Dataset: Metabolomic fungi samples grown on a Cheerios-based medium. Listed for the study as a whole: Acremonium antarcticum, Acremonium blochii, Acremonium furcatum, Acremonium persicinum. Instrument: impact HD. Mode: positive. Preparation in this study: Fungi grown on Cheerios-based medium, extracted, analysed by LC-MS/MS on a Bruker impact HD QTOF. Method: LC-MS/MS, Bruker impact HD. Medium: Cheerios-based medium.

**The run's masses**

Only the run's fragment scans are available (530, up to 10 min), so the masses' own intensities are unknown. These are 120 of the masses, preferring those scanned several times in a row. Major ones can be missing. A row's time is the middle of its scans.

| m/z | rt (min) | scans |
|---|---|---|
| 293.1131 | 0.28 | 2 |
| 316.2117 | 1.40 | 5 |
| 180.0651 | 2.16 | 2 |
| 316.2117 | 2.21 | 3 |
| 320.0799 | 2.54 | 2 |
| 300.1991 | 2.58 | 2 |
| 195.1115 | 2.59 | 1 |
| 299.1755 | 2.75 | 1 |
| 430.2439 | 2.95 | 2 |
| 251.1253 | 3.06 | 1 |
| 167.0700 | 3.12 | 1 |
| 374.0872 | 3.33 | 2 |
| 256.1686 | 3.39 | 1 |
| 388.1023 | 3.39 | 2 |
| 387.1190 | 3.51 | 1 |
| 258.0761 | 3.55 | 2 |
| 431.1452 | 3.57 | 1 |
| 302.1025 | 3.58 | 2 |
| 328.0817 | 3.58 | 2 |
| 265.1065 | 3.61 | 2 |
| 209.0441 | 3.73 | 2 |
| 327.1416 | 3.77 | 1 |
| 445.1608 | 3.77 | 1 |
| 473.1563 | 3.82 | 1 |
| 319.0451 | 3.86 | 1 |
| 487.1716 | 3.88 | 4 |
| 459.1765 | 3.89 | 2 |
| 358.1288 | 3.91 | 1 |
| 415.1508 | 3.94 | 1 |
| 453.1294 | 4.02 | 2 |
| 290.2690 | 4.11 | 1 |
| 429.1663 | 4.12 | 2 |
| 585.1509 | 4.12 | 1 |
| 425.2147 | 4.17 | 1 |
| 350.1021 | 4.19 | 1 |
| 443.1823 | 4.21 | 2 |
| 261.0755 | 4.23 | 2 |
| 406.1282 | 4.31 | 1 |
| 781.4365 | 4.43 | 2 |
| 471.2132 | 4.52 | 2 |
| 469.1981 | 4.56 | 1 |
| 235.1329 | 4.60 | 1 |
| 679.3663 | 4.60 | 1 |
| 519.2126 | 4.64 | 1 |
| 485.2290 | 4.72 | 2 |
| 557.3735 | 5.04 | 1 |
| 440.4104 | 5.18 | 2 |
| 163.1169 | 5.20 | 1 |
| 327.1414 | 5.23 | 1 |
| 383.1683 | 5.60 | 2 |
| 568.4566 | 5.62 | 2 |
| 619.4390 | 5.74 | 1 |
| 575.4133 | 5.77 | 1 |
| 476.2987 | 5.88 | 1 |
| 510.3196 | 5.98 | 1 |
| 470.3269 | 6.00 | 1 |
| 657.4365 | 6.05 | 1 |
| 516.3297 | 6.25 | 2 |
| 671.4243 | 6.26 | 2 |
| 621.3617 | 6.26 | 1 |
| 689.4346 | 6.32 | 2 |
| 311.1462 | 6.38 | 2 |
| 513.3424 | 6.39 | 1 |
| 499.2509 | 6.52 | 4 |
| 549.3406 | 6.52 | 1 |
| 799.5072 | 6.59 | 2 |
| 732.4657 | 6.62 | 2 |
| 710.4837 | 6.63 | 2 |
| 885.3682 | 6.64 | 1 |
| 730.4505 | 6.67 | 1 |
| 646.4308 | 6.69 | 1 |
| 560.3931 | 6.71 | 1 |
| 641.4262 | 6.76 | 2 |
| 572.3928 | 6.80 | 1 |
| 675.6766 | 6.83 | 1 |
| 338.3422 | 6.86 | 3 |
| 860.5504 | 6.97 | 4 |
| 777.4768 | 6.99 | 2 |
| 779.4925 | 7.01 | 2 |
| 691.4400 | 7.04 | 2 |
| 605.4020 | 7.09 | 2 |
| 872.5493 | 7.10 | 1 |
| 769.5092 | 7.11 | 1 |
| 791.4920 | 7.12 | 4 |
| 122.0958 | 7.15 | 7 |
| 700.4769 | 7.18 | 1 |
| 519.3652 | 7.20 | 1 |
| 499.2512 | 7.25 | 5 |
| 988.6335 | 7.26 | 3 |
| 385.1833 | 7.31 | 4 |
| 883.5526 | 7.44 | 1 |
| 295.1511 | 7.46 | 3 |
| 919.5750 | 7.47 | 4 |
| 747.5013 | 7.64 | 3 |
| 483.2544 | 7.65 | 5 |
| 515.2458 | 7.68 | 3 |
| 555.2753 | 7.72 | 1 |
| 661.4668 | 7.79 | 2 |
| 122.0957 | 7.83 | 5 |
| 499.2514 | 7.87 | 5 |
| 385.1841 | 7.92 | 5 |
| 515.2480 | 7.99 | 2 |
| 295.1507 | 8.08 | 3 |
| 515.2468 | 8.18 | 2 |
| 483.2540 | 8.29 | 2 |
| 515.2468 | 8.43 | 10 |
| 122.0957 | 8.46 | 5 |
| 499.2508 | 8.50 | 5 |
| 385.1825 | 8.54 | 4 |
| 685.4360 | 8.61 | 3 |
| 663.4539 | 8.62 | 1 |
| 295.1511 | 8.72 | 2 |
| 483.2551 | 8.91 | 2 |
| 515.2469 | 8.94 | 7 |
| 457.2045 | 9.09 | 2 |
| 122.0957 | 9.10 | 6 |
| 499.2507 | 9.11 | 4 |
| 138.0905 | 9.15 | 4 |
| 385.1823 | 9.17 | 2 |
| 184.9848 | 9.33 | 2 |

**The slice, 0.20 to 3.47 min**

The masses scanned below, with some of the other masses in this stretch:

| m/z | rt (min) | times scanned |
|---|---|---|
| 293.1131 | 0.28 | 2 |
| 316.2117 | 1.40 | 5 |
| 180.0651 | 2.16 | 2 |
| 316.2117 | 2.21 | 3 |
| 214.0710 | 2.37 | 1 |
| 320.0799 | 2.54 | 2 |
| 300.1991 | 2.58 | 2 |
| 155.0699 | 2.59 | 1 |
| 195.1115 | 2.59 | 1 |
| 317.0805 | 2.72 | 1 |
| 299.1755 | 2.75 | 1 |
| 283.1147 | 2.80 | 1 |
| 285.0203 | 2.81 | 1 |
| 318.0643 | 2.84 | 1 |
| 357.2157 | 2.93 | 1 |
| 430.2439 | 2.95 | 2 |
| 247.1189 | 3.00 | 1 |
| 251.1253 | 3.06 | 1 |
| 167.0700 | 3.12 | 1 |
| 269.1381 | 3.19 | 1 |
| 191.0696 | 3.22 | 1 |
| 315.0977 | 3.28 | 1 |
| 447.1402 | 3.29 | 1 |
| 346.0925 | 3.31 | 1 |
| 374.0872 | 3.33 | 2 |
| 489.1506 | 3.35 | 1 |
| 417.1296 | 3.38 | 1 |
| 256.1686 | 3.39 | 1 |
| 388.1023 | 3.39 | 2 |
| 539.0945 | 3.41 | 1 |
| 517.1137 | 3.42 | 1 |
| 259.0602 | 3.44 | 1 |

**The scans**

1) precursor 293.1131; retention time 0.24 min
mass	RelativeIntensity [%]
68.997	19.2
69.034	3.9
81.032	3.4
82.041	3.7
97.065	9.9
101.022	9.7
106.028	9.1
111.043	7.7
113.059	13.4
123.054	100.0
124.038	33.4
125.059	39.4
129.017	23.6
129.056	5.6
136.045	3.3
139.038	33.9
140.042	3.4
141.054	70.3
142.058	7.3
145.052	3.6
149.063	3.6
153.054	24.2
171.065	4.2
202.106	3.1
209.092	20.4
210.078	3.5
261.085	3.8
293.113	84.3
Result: Ion formula probably C14H17N2O5+.
Assigned peaks: 68.997 C3HO2+; 97.065 C6H9O+; 101.022 C4H5O3+; 106.028 C6H4NO+; 111.043 C6H7O2+; 113.059 C6H9O2+; 124.038 C6H6NO2+; 125.059 C7H9O2+; 129.017 C5H5O4+; 139.038 C7H7O3+; 141.054 C7H9O3+; 153.054 C8H9O3+; 171.065 C8H11O4+; 293.113 precursor

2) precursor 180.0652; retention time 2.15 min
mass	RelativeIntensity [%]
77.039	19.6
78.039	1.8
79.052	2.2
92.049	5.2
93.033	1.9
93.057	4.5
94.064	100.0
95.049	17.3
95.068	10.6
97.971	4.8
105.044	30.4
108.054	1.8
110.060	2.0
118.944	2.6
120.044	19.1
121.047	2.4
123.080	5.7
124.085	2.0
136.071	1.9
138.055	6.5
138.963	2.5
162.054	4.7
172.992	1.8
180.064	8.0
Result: Likely 4-Acetamidobenzoic acid, CC(=O)Nc1ccc(C(=O)O)cc1 (C9H9NO3, [M+H]+). Likely class: Benzene and substituted derivatives.
Assigned peaks: 77.039 C6H5+ phenyl; 92.049 C6H6N+ (C3H4O3 lost); 94.064 C6H8N+ (C3H2O3 lost); 95.049 C6H7O+ (C3H3NO2 lost); 120.044 C7H6NO+ (C2H4O2 lost); 138.055 C7H8NO2+ (C2H2O lost); 162.054 C9H8NO2+ (H2O lost); 180.064 precursor
Chance of each structure for C9H9NO3 [M+H]+: 4-Acetamidobenzoic acid, CC(=O)Nc1ccc(C(=O)O)cc1, p=83%; other, p=17%

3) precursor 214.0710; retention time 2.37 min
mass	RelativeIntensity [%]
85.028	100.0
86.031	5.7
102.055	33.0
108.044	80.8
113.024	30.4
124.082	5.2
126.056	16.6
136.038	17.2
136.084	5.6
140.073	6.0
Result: The ion is C9H12NO5+. Likely class: Carboxylic acids and derivatives.
Assigned peaks: 85.028 C4H5O2+; 102.055 C4H8NO2+; 108.044 C6H6NO+; 113.024 C5H5O3+; 136.038 C7H6NO2+ (C2H6O3 lost)
Chance of each structure for C9H11NO5 [M+H]+: COC(=O)C=CC(=O)NC1CCOC1=O (in silico), p=18%; other, p=82%

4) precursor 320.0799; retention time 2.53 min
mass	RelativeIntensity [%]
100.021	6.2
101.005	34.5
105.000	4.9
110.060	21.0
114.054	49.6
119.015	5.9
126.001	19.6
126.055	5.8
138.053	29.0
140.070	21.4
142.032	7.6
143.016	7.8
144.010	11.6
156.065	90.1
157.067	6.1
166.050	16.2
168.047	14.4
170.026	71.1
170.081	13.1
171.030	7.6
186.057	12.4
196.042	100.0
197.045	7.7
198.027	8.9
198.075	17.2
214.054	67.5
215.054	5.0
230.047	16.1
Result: Ion C12H18NO7S+, likely [M+H]+ of C12H17NO7S; structure open.
Assigned peaks: 100.021 C4H6NS+; 101.005 C4H5OS+; 105.000 C3H5O2S+; 110.060 C6H8NO+; 114.054 C5H8NO2+; 119.015 C4H7O2S+; 126.001 C5H4NOS+; 126.055 C6H8NO2+; 138.053 C7H8NO2+; 140.070 C7H10NO2+; 142.032 C6H8NOS+; 143.016 C6H7O2S+; 144.010 C5H6NO2S+; 156.065 C7H10NO3+; 166.050 C8H8NO3+; 168.047 C8H10NOS+; 170.026 C7H8NO2S+; 170.081 C8H12NO3+; 186.057 C8H12NO2S+; 196.042 C9H10NO2S+; 198.075 C9H12NO4+; 214.054 C9H12NO3S+; 230.047 C9H12NO4S+ (C3H6O3 lost)
Chance of each structure for C12H17NO7S [M+H]+: Violaceimide A, COC(=O)C(CSCC(O)C(=O)O)N1C(=O)CC(C)C1=O, p=49%; other, p=51%

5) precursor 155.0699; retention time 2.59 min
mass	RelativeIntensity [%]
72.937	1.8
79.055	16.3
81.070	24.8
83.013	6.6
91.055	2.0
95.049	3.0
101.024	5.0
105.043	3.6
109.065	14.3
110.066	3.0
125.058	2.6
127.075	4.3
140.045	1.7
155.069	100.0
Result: Ion C8H11O3+, likely [M+H]+ of C8H10O3; structure open.
Assigned peaks: 79.055 C6H7+ (C2H4O3 lost); 81.070 C6H9+ (C2H2O3 lost); 83.013 C4H3O2+ (C4H8O lost); 91.055 C7H7+ (CH2O2 + H2O lost); 95.049 C6H7O+ (C2H4O2 lost); 101.024 C4H5O3+ (C4H6 lost); 109.065 C7H9O+ (CH2O2 lost); 125.058 C7H9O2+ (CH2O lost); 127.075 C7H11O2+ (CO lost); 155.069 precursor

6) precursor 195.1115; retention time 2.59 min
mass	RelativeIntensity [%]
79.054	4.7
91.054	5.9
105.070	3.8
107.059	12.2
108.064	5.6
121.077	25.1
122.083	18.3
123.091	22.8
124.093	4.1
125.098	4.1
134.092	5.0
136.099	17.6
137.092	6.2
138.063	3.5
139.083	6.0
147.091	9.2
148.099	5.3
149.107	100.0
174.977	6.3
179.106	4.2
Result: Ion C10H15N2O2+, likely [M+H]+ of C10H14N2O2; structure open. Likely class: Diazines.
Assigned peaks: 79.054 C6H7+; 91.054 C7H7+; 107.059 C6H7N2+ (C4H8O2 lost); 121.077 C7H9N2+ (C3H6O2 lost); 123.091 C7H11N2+ (C3H4O2 lost); 147.091 C9H11N2+ (CH4O2 lost); 149.107 C9H13N2+ (CH2O2 lost)
Chance of each structure for C10H14N2O2 [M+H]+: 4-(5,6-dimethylpyrazin-2-yl)butanoic acid, Cc1ncc(CCCC(=O)O)nc1C, p=10%; Cc1cnc(C)c(CCCC(=O)O)n1 (in silico), p=7%; Cc1cnc(CCCC(=O)O)c(C)n1 (in silico), p=4%; other, p=79%

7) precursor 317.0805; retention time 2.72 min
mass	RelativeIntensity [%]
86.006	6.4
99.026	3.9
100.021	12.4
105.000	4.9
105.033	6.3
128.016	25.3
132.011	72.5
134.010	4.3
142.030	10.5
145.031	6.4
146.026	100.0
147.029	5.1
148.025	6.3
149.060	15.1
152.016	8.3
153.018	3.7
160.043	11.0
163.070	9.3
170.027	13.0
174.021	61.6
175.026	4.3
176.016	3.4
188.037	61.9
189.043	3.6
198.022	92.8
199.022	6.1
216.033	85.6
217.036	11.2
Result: Ion C12H17N2O6S+, likely [M+H]+ of C12H16N2O6S; structure open.
Assigned peaks: 86.006 C3H4NS+; 100.021 C4H6NS+; 105.000 C3H5O2S+; 105.033 C7H5O+; 128.016 C5H6NOS+; 132.011 C4H6NO2S+; 145.031 C6H9O2S+; 146.026 C5H8NO2S+; 148.025 C4H6NO5+; 149.060 C9H9O2+; 152.016 C7H6NOS+; 160.043 C6H10NO2S+; 163.070 C5H11N2O4+; 170.027 C7H8NO2S+; 174.021 C6H8NO3S+; 188.037 C7H10NO3S+; 198.022 C8H8NO3S+; 216.033 C8H10NO4S+

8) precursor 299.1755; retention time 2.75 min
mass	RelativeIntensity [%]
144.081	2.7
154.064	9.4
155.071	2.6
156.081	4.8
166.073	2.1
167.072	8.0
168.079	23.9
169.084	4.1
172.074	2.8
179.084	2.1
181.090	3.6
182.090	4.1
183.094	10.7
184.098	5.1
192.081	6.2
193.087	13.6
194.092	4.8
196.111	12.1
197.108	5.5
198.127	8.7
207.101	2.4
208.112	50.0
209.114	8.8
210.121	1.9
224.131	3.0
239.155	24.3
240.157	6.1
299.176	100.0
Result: Roquefortine A, C18H22N2O2, [M+H]+, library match (level 2). SMILES CC(=O)OC1C(C)CN(C)C2Cc3c[nH]c4cccc(c34)C12. Compound class: Alkaloids and derivatives > Ergoline and derivatives.
Assigned peaks: 144.081 C10H10N+; 154.064 C11H8N+; 156.081 C11H10N+; 168.079 C12H10N+; 172.074 C11H10NO+; 179.084 C14H11+; 196.111 C14H14N+; 197.108 C13H13N2+; 198.127 C14H16N+; 208.112 C15H14N+ (C3H9NO2 lost); 239.155 C16H19N2+ (piece *C1C(C)CN(C)C2Cc3c[nH]c4cccc(c34)C12); 299.176 precursor

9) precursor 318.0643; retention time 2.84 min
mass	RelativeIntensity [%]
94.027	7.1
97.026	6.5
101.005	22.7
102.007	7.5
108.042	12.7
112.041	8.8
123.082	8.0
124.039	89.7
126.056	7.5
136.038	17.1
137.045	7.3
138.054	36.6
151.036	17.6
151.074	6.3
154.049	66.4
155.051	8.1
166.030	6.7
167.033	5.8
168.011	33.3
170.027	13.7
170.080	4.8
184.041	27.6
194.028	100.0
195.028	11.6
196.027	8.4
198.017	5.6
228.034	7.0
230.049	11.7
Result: Ion formula probably C12H16NO7S+.
Assigned peaks: 101.005 C4H5OS+; 124.039 C6H6NO2+; 136.038 C7H6NO2+; 138.054 C7H8NO2+; 151.074 C9H11O2+; 154.049 C7H8NO3+; 166.030 C8H8NOS+; 167.033 C8H7O4+; 168.011 C7H6NO2S+; 170.027 C7H8NO2S+; 170.080 C8H12NO3+; 184.041 C8H10NO2S+; 196.027 C5H10NO5S+; 230.049 C9H12NO4S+ (C3H4O3 lost)

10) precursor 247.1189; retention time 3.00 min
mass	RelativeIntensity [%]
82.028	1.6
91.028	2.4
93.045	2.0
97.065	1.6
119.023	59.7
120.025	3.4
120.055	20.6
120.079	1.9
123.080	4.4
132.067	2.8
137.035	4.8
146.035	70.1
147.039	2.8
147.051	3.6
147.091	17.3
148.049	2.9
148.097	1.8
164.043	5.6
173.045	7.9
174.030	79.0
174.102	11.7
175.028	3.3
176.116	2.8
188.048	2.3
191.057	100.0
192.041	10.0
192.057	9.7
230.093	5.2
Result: Ion formula probably C12H15N4O2+.
Assigned peaks: 120.055 C6H6N3+; 123.080 C8H11O+; 137.035 C6H5N2O2+; 146.035 C7H4N3O+; 147.091 C9H11N2+; 173.045 C8H5N4O+ (C4H10O lost); 174.102 C10H12N3+ (C2H3NO2 lost); 191.057 C8H7N4O2+ (C4H8 lost); 230.093 C12H12N3O2+ (NH3 lost)

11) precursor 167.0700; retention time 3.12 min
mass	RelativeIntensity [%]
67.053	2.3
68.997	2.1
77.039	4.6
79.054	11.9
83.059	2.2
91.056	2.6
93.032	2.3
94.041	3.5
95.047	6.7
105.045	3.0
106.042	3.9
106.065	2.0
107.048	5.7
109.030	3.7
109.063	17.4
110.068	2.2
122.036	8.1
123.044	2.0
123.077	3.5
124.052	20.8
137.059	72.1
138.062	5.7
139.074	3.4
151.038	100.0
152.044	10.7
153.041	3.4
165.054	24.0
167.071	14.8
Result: The ion is C9H11O3+.
Assigned peaks: 77.039 C6H5+ (C3H6O3 lost); 79.054 C6H7+ (C3H4O3 lost); 107.048 C7H7O+ (C2H4O2 lost); 109.063 C7H9O+ (C2H2O2 lost); 151.038 C8H7O3+ (CH4 lost); 167.071 precursor

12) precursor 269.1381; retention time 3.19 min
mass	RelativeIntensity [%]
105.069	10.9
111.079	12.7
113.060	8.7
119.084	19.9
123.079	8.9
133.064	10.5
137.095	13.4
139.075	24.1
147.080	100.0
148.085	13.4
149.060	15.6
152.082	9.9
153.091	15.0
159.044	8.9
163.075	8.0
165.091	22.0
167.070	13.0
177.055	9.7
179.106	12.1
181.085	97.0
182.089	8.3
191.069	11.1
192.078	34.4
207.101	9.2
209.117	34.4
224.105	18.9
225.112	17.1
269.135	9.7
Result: Ion C14H21O5+, likely [M+H]+ of C14H20O5; structure open.
Assigned peaks: 105.069 C8H9+; 113.060 C6H9O2+; 119.084 C9H11+; 123.079 C8H11O+; 133.064 C9H9O+; 137.095 C9H13O+; 139.075 C8H11O2+; 147.080 C10H11O+; 149.060 C9H9O2+; 153.091 C9H13O2+; 163.075 C10H11O2+; 165.091 C10H13O2+; 167.070 C9H11O3+; 179.106 C11H15O2+ (C3H6O3 lost); 181.085 C10H13O3+ (C4H8O2 lost); 191.069 C11H11O3+; 207.101 C12H15O3+ (C2H6O2 lost); 209.117 C12H17O3+ (C2H4O2 lost); 225.112 C12H17O4+ (C2H4O lost); 269.135 precursor
Chance of each structure for C14H20O5 [M+H]+: COc1cc(C(C)=CC(C)(O)C(C)O)oc(=O)c1C, p=12%; Chenopodolan A, COC1=C(C)OC2OC(C)=CC(C(C)(O)C(C)O)=C12, p=8%; COc1c(C)c(C=CC(C)(O)C(C)O)oc(=O)c1C (in silico), p=5%; other, p=75%

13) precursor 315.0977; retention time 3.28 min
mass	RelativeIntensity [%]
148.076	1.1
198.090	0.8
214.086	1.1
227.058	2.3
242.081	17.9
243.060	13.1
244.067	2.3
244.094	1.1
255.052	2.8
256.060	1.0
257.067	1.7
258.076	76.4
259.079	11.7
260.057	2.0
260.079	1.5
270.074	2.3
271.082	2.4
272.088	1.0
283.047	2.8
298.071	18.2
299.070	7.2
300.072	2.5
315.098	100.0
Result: Formula only (level 4): C16H14N2O5, [M+H]+.
Assigned peaks: 242.081 C14H12NO3+ (C2H3NO2 lost); 258.076 C14H12NO4+ (C2H3NO lost); 298.071 C16H12NO5+ (NH3 lost); 315.098 precursor

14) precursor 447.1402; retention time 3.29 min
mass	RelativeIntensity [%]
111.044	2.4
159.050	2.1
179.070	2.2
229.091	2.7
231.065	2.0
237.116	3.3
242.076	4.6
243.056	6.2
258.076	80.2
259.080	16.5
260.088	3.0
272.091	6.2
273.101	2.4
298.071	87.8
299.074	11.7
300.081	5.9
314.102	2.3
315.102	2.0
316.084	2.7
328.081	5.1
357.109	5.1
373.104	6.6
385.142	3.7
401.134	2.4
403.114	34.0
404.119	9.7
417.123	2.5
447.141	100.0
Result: Formula candidates: C21H23N2O9+ 0.59; C22H27N2O4S2+ 0.35. The first would be C21H22N2O9 as [M+H]+. If C21H23N2O9+: assigned ions: 403.114 C19H19N2O8+, 373.104 C18H17N2O7+, 357.109 C18H17N2O6+, 328.081 C17H14NO6+, 298.071 C16H12NO5+, 272.091 C15H14NO4+, 258.076 C14H12NO4+. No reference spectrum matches.

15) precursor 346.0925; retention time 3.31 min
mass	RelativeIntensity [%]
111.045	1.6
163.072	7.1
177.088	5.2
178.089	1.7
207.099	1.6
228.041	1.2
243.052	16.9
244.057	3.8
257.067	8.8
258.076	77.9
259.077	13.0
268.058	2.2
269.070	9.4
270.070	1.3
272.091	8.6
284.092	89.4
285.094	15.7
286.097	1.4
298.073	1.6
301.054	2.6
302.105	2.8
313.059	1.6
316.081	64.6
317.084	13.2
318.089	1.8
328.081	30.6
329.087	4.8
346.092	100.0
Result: Ion formula probably C17H16NO7+.
Assigned peaks: 258.076 C14H12NO4+ (C3H4O3 lost); 272.091 C15H14NO4+ (C2H2O3 lost); 284.092 C16H14NO4+ (CH2O3 lost); 316.081 C16H14NO6+ (CH2O lost); 328.081 C17H14NO6+ (H2O lost); 346.092 precursor

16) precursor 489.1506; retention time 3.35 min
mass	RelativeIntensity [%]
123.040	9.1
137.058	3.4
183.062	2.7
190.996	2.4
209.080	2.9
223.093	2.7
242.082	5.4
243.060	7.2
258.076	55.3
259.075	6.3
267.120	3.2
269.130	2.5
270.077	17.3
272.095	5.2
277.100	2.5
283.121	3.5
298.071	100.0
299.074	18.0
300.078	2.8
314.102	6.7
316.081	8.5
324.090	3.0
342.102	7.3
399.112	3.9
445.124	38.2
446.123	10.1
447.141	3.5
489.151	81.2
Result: Formula candidates: C23H25N2O10+ 0.51; C24H29N2O5S2+ 0.09. The first would be C23H24N2O10 as [M+H]+. If C23H25N2O10+: assigned ions: 445.124 C21H21N2O9+, 316.081 C16H14NO6+, 314.102 C17H16NO5+, 298.071 C16H12NO5+, 270.077 C15H12NO4+, 258.076 C14H12NO4+, 243.060 C9H11N2O6+, 242.082 C14H12NO3+. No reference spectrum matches.

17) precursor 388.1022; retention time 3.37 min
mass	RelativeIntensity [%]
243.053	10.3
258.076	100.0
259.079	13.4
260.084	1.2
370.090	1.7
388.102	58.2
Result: Ion C19H18NO8+, likely [M+H]+ of C19H17NO8; structure open.
Assigned peaks: 258.076 C14H12NO4+; 388.102 precursor

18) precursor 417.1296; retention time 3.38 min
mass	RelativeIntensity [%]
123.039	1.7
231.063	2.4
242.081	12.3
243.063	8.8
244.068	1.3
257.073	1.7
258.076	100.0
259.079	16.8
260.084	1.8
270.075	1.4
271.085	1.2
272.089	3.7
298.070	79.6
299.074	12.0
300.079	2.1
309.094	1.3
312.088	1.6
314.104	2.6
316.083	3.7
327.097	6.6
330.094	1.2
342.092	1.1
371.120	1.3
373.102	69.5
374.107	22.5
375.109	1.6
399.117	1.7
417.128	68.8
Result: Formula candidates: C20H21N2O8+ 0.73. The first would be C20H20N2O8 as [M+H]+. If C20H21N2O8+: peaks explained: 373.102 C18H17N2O7+, 327.097 C17H15N2O5+, 298.070 C16H12NO5+, 258.076 C14H12NO4+, 243.063 C14H11O4+, 242.081 C14H12NO3+. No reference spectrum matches.

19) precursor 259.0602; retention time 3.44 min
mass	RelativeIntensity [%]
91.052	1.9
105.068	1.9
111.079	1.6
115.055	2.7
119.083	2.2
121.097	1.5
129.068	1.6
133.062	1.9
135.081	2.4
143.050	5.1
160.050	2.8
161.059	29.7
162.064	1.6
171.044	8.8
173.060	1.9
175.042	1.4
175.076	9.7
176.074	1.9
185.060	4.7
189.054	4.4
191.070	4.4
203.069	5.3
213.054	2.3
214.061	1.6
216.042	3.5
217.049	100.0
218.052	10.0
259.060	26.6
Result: The ion is C14H11O5+.
Assigned peaks: 143.050 C10H7O+; 161.059 C10H9O2+ (C4H2O3 lost); 171.044 C11H7O2+ (C3H4O3 lost); 175.076 C11H11O2+ (C3O3 lost); 185.060 C12H9O2+ (C2H2O3 lost); 189.054 C11H9O3+ (C3H2O2 lost); 203.069 C12H11O3+ (C2O2 lost); 217.049 C12H9O4+ (C2H2O lost); 259.060 precursor

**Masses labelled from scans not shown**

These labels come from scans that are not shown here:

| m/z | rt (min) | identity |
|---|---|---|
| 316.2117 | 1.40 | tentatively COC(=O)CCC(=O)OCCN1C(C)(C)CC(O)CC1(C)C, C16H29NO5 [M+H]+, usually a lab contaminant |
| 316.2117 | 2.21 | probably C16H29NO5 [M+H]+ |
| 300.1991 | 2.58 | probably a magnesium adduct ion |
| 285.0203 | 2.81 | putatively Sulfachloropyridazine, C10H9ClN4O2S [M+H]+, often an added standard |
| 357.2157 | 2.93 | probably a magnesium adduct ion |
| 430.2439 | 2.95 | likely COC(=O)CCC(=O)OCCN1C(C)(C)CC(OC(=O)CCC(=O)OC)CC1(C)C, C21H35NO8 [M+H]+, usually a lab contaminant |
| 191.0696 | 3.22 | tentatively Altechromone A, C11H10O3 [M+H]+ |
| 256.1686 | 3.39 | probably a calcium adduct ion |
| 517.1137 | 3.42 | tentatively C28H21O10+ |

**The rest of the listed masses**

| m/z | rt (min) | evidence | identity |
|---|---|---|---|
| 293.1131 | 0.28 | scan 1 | tentatively C14H17N2O5+ |
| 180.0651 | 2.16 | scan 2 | likely 4-Acetamidobenzoic acid, C9H9NO3 [M+H]+ |
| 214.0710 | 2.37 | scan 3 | C9H12NO5+ |
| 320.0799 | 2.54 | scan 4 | probably C12H17NO7S [M+H]+ |
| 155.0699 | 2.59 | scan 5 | probably C8H10O3 [M+H]+ |
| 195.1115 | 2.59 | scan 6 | probably C10H14N2O2 [M+H]+ |
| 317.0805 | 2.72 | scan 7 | probably C12H16N2O6S [M+H]+ |
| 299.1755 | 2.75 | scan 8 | putatively Roquefortine A, C18H22N2O2 [M+H]+ |
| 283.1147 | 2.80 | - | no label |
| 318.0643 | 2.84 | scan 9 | tentatively C12H16NO7S+ |
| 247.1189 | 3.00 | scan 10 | tentatively C12H15N4O2+ |
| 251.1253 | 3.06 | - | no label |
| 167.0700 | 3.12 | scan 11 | C9H11O3+ |
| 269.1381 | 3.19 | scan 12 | probably C14H20O5 [M+H]+ |
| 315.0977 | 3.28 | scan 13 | probably C16H14N2O5 [M+H]+ |
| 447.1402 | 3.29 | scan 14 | no label |
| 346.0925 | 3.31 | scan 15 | tentatively C17H16NO7+ |
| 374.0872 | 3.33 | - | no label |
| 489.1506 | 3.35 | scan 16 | no label |
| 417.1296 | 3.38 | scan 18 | no label |
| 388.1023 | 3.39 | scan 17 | probably C19H17NO8 [M+H]+ |
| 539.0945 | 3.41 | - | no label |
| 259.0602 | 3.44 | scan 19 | C14H11O5+ |